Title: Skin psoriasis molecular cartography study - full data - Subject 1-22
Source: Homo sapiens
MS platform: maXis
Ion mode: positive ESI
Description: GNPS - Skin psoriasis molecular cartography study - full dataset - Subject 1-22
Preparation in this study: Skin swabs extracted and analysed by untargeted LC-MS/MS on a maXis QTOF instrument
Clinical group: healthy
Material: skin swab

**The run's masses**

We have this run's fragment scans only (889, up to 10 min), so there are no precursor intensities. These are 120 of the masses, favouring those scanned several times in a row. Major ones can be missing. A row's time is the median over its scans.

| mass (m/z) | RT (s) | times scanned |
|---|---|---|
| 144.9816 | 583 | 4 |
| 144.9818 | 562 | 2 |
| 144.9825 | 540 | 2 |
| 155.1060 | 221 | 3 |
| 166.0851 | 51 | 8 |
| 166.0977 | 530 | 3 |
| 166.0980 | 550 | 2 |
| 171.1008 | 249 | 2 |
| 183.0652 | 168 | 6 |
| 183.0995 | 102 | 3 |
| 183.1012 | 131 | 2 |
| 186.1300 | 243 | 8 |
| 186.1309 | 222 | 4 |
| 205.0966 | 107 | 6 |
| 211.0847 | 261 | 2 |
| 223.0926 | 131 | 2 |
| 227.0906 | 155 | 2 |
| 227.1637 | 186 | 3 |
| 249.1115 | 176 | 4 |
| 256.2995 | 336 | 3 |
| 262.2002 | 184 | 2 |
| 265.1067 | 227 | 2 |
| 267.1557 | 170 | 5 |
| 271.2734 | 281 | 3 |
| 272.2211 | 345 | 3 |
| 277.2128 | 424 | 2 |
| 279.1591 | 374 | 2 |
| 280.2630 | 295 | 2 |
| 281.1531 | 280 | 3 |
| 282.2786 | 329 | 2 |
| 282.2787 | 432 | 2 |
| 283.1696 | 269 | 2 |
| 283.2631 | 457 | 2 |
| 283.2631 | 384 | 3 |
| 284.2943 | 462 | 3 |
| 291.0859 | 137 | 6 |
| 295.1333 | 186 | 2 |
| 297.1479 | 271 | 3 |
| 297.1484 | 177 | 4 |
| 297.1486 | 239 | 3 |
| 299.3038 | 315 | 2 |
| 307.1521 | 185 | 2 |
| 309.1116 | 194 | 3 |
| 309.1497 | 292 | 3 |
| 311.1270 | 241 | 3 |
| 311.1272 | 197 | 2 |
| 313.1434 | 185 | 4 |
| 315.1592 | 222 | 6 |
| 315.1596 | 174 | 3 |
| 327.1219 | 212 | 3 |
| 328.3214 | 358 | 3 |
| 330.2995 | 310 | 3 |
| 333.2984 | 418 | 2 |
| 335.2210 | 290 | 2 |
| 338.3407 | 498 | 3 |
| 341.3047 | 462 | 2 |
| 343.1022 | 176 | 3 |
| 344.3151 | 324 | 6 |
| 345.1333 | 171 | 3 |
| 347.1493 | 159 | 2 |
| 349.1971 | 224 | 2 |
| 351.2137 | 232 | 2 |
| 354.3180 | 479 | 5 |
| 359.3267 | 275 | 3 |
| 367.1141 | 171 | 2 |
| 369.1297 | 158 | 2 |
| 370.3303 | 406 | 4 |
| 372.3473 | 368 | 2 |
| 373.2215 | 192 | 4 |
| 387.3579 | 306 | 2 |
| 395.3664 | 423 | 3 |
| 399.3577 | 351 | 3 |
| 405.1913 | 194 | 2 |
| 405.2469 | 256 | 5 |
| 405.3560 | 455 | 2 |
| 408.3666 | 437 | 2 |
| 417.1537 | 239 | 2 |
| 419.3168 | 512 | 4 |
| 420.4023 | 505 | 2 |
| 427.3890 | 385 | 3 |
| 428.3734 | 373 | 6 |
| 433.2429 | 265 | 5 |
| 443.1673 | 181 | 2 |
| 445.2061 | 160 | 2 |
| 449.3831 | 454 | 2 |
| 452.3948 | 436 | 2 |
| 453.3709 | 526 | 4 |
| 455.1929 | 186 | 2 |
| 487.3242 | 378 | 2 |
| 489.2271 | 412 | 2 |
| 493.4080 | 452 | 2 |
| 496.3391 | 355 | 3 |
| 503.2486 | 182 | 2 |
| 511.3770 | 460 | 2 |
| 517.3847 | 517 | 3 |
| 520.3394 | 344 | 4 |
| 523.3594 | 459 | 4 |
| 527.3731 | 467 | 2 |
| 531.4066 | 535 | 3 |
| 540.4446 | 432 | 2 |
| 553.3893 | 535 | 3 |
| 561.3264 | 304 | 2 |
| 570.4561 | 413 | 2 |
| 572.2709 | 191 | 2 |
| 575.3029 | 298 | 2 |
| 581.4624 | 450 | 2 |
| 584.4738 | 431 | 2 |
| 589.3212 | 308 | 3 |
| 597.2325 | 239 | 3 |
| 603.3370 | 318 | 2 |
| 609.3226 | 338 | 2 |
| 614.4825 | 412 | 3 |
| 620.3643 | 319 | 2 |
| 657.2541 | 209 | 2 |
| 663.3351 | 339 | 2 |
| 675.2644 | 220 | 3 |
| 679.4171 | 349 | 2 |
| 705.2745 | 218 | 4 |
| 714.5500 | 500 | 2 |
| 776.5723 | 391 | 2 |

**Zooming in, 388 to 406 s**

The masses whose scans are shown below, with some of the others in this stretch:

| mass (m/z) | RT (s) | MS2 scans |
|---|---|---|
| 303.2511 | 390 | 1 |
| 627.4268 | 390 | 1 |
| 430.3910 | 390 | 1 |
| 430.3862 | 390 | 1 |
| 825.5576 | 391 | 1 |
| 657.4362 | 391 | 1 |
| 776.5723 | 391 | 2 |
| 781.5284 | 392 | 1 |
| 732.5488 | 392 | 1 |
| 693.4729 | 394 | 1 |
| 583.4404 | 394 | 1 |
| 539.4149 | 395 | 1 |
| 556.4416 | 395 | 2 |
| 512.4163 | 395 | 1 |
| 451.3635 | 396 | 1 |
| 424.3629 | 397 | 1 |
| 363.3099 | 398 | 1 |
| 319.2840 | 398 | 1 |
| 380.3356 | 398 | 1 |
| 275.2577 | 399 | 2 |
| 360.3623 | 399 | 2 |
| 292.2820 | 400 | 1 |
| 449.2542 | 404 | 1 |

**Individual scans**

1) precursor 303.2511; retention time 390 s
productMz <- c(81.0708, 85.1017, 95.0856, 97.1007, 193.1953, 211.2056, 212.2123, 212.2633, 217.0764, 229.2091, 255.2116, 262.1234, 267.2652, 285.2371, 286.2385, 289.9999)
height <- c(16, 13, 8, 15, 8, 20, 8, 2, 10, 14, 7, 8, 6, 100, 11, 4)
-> Ion formula C17H35O4+; adduct and structure open.

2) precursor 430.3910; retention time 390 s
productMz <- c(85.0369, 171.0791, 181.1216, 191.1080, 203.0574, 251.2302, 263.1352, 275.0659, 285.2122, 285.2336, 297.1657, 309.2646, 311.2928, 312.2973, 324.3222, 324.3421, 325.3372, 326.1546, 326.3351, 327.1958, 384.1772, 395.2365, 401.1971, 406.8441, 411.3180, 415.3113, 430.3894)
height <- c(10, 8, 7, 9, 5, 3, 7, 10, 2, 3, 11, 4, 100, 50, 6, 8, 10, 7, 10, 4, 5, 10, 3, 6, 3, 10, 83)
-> Tentative composition C25H52NO4+. This scan alone may not settle the call.
Peak assignments: 181.1216 C11H17O2+; 311.2928 C20H39O2+; 430.3894 precursor

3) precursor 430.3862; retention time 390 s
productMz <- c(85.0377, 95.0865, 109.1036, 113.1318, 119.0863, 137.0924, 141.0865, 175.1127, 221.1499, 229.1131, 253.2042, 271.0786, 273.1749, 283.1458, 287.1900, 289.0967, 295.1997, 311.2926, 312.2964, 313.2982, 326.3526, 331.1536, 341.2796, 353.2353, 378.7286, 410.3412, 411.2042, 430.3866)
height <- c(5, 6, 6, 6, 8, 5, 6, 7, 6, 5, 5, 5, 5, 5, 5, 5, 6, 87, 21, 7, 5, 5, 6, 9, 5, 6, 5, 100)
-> Tentative composition C25H52NO4+. This scan alone may not settle the call.
Peak assignments: 95.0865 C7H11+; 113.1318 C8H17+; 119.0863 C9H11+; 175.1127 C12H15O+; 311.2926 C20H39O2+; 430.3866 precursor

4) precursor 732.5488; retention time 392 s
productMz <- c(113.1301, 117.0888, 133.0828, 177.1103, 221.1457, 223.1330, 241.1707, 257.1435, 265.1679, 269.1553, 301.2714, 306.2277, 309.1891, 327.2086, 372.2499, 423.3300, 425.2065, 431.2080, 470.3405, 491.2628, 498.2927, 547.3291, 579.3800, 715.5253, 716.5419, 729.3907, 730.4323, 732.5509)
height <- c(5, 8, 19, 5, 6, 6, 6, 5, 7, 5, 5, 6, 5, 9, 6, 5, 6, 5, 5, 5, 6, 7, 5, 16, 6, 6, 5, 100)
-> Tentative composition C36H78NO13+. This scan alone may not settle the call.

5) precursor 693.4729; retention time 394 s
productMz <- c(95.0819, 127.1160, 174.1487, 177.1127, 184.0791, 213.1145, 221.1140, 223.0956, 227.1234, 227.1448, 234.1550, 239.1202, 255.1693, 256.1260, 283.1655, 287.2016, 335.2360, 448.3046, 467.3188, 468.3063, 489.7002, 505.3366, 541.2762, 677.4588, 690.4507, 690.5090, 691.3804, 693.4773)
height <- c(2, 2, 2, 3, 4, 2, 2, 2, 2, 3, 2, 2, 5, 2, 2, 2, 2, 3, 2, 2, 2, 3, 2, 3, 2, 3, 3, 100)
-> Tentative composition C34H70NaO12+. Another ion of the same compound would help confirm this.

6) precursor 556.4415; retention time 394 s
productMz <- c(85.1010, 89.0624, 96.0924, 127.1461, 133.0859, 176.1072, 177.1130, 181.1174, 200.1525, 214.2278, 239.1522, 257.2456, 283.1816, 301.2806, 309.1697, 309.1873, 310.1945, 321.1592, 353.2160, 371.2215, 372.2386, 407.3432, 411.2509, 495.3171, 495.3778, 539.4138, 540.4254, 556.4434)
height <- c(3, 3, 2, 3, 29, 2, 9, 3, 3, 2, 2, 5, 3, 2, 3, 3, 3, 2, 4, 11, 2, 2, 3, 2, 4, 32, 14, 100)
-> C28H62NO9+; most likely C28H58O9 as [M+NH4]+. No structure assigned.
Possible structures for C28H58O9 [M+NH4]+ (probability): Octaethylene glycol monododecyl ether, CCCCCCCCCCCCOCCOCCOCCOCCOCCOCCOCCOCCO, p=49%; none of these, p=51%
Peak assignments: 85.1010 C6H13+; 133.0859 C6H13O3+; 176.1072 C11H14NO+; 177.1130 C8H17O4+; 257.2456 C16H33O2+; 539.4138 C28H59O9+; 556.4434 precursor

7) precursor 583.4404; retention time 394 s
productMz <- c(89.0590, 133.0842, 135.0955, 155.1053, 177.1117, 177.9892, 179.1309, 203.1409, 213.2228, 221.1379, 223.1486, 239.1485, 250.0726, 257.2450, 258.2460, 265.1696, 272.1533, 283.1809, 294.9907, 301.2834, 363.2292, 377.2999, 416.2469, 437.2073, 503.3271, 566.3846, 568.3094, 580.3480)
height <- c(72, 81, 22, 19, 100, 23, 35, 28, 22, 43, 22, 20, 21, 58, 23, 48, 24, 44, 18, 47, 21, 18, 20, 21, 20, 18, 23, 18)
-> Tentatively Polidocanol, CCCCCCCCCCCCOCCOCCOCCOCCOCCOCCOCCOCCOCCO or a related isomer (C30H62O10, [M+H]+). Much of the strong signal is not assigned to this ion.

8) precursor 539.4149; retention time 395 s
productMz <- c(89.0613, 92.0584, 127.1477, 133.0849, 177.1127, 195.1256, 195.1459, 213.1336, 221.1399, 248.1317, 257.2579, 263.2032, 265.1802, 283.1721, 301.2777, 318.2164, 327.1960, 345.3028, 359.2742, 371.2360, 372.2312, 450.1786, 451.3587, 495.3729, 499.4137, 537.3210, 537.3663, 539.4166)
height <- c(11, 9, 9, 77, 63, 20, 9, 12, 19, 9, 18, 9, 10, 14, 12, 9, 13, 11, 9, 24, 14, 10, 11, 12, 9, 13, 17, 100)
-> Appears at about the same time as scan 6, and the two masses fit one molecule, C28H58O9, as [M+NH4]+ there and [M+H]+ here. That would make the ion C28H59O9+.

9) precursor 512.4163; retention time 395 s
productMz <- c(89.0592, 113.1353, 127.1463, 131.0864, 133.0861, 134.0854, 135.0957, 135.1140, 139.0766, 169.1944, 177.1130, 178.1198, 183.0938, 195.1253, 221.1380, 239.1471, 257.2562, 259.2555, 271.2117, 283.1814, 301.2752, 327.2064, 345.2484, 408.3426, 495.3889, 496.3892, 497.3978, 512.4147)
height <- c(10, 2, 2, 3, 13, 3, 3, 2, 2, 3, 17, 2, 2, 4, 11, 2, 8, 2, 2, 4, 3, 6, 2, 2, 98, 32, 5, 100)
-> Tentatively Dodecylheptaglycol, CCCCCCCCCCCCOCCOCCOCCOCCOCCOCCOCCO or a related isomer (C26H54O8, [M+NH4]+).
Peak assignments: 89.0592 C4H9O2+; 133.0861 C6H13O3+; 177.1130 C8H17O4+; 221.1380 C10H21O5+; 495.3889 C26H55O8+; 512.4147 precursor

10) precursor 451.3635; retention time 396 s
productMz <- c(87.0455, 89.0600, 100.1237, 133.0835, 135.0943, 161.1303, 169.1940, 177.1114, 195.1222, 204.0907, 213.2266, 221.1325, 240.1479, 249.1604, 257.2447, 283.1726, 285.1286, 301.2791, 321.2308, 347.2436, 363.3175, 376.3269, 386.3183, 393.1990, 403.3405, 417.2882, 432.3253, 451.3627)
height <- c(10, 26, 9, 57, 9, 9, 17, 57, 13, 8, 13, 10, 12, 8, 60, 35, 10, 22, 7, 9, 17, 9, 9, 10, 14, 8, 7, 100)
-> C24H51O7+; most likely C24H50O7 as [M+H]+. No structure assigned.

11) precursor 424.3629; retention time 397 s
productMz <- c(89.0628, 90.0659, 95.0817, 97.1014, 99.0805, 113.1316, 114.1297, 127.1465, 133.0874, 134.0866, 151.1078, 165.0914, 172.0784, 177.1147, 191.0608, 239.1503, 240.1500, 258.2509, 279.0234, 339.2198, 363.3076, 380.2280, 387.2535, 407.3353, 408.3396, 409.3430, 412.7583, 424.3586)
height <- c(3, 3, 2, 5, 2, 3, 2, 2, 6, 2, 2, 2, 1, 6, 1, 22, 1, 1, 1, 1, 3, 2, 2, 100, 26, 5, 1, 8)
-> [M+NH4]+ of C22H46O6; probably Laureth-5, CCCCCCCCCCCCOCCOCCOCCOCCOCCO or a near isomer.
Peak assignments: 97.1014 C7H13+; 239.1503 C10H23O6+; 407.3353 C22H47O6+; 424.3586 precursor

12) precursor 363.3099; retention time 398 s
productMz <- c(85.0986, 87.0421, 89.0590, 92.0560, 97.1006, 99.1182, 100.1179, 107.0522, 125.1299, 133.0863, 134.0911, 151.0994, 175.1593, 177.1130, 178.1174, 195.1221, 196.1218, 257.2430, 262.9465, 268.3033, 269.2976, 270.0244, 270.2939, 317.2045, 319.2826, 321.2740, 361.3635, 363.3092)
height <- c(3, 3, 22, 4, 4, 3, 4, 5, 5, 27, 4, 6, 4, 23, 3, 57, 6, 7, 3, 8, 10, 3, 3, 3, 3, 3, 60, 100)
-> Ion formula C20H43O5+; adduct and structure open. This scan alone may not settle the call.
Peak assignments: 97.1006 C7H13+; 195.1221 C8H19O5+; 319.2826 C18H39O4+; 363.3092 precursor

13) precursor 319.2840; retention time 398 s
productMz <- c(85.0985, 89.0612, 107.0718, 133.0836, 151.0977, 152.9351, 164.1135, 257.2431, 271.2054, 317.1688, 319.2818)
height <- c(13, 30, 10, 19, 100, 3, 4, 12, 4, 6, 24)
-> Ion formula C18H39O4+; adduct and structure open. This scan alone may not settle the call.

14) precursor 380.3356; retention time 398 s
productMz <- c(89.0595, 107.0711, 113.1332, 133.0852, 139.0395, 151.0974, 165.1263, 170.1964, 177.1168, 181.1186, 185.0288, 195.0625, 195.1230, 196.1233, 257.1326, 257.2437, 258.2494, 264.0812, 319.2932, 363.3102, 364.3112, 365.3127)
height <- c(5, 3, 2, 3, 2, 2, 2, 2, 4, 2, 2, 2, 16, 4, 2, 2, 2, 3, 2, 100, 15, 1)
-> [M+NH4]+ of C20H42O5; probably 3,6,9,12-Tetraoxatetracosan-1-ol, CCCCCCCCCCCCOCCOCCOCCOCCO or a near isomer.
Peak assignments: 195.1230 C8H19O5+; 363.3102 C20H43O5+

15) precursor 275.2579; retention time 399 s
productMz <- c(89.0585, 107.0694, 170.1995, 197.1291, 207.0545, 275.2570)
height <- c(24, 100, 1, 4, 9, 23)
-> [M+H]+ of C16H34O3; probably 2-(2-dodecoxyethoxy)ethanol, CCCCCCCCCCCCOCCOCCO or a near isomer.
Peak assignments: 107.0694 C4H11O3+; 275.2570 precursor

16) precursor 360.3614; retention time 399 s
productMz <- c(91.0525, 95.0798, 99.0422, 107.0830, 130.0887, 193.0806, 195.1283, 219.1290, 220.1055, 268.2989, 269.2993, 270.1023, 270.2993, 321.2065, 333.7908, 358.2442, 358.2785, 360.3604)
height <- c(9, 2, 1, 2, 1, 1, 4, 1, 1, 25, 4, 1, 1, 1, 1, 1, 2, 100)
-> Tentatively Cetalkonium, CCCCCCCCCCCCCCCC[N+](C)(C)Cc1ccccc1 or a related isomer (C25H46N, [M]+). This scan alone may not settle the call.
Peak assignments: 268.2989 C18H38N+; 360.3604 precursor

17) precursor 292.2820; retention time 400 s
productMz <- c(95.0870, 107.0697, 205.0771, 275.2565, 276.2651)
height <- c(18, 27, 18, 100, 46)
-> Comes out with scan 15, and the two masses fit one molecule, C16H34O3, as [M+H]+ there and [M+NH4]+ here. The ion is then C16H38NO3+.
Possible structures for C16H34O3 [M+NH4]+ (probability): 2-(2-dodecoxyethoxy)ethanol, CCCCCCCCCCCCOCCOCCO, p=38%; 2-[2-(10-methylundecoxy)ethoxy]ethanol, CC(C)CCCCCCCCCOCCOCCO, p=3%; none of these, p=59%
Peak assignments: 107.0697 C4H11O3+; 275.2565 C16H35O3+

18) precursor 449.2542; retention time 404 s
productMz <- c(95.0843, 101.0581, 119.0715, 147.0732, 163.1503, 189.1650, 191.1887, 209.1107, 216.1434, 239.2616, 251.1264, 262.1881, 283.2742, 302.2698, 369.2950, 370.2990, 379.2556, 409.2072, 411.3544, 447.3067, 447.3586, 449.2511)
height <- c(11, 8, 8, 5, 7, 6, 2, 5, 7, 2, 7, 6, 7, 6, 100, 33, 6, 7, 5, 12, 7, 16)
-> Tentatively 2-[2-(2-tetradecoxyethoxy)ethoxy]ethyl hydrogen sulfate, CCCCCCCCCCCCCCOCCOCCOCCOS(=O)(=O)O or a related isomer (C20H42O7S, [M+Na]+).
Peak assignments: 95.0843 C7H11+; 369.2950 C20H42NaO4+; 449.2511 precursor

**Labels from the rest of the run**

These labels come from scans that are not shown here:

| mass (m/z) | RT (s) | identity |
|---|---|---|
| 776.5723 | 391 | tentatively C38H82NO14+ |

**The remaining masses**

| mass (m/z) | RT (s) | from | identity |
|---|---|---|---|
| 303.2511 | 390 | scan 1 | probably C17H35O4+ |
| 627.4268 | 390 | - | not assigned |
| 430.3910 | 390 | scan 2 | tentatively C25H52NO4+ |
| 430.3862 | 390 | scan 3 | tentatively C25H52NO4+ |
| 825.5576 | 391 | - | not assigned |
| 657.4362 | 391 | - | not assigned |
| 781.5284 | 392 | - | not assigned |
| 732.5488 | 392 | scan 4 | tentatively C36H78NO13+ |
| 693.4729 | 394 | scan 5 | tentatively C34H70NaO12+ |
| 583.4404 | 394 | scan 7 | tentatively Polidocanol or an isomer, C30H62O10 [M+H]+ (the spectrum may be mixed), usually a lab contaminant |
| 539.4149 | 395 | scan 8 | probably C28H58O9 [M+H]+ |
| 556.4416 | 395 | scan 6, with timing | probably [M+NH4]+ of the molecule that gives 539.4149 (C28H58O9) |
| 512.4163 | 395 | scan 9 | tentatively Dodecylheptaglycol or an isomer, C26H54O8 [M+NH4]+, usually a lab contaminant |
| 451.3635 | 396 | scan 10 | probably C24H50O7 [M+H]+ |
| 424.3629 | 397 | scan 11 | likely Laureth-5 or an isomer, C22H46O6 [M+NH4]+, usually a lab contaminant |
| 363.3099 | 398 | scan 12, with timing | probably [M+H]+ of the molecule that gives 380.3356 (likely 3,6,9,12-Tetraoxatetracosan-1-ol or an isomer), usually a lab contaminant |
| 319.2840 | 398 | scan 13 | probably C18H39O4+ |
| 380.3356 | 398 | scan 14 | likely 3,6,9,12-Tetraoxatetracosan-1-ol or an isomer, C20H42O5 [M+NH4]+, usually a lab contaminant |
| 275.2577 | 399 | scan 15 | likely 2-(2-dodecoxyethoxy)ethanol or an isomer, C16H34O3 [M+H]+, usually a lab contaminant |
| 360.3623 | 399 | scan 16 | tentatively Cetalkonium or an isomer, C25H46N [M]+, usually a lab contaminant |
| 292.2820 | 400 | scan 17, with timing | probably [M+NH4]+ of the molecule that gives 275.2577 (likely 2-(2-dodecoxyethoxy)ethanol or an isomer), usually a lab contaminant |
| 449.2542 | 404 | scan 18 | tentatively 2-[2-(2-tetradecoxyethoxy)ethoxy]ethyl hydrogen sulfate or an isomer, C20H42O7S [M+Na]+, usually a lab contaminant |

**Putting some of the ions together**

- At 395 s, 2 masses probably come from one molecule, C28H58O9: 539.4149 [M+H]+ and 556.4416 [M+NH4]+.
- At 398 s, 2 masses probably come from one molecule, likely 3,6,9,12-Tetraoxatetracosan-1-ol or an isomer (C20H42O5), usually a lab contaminant: 380.3356 [M+NH4]+ and 363.3099 [M+H]+.
- At 399 s, 2 masses probably come from one molecule, likely 2-(2-dodecoxyethoxy)ethanol or an isomer (C16H34O3), usually a lab contaminant: 275.2577 [M+H]+ and 292.2820 [M+NH4]+.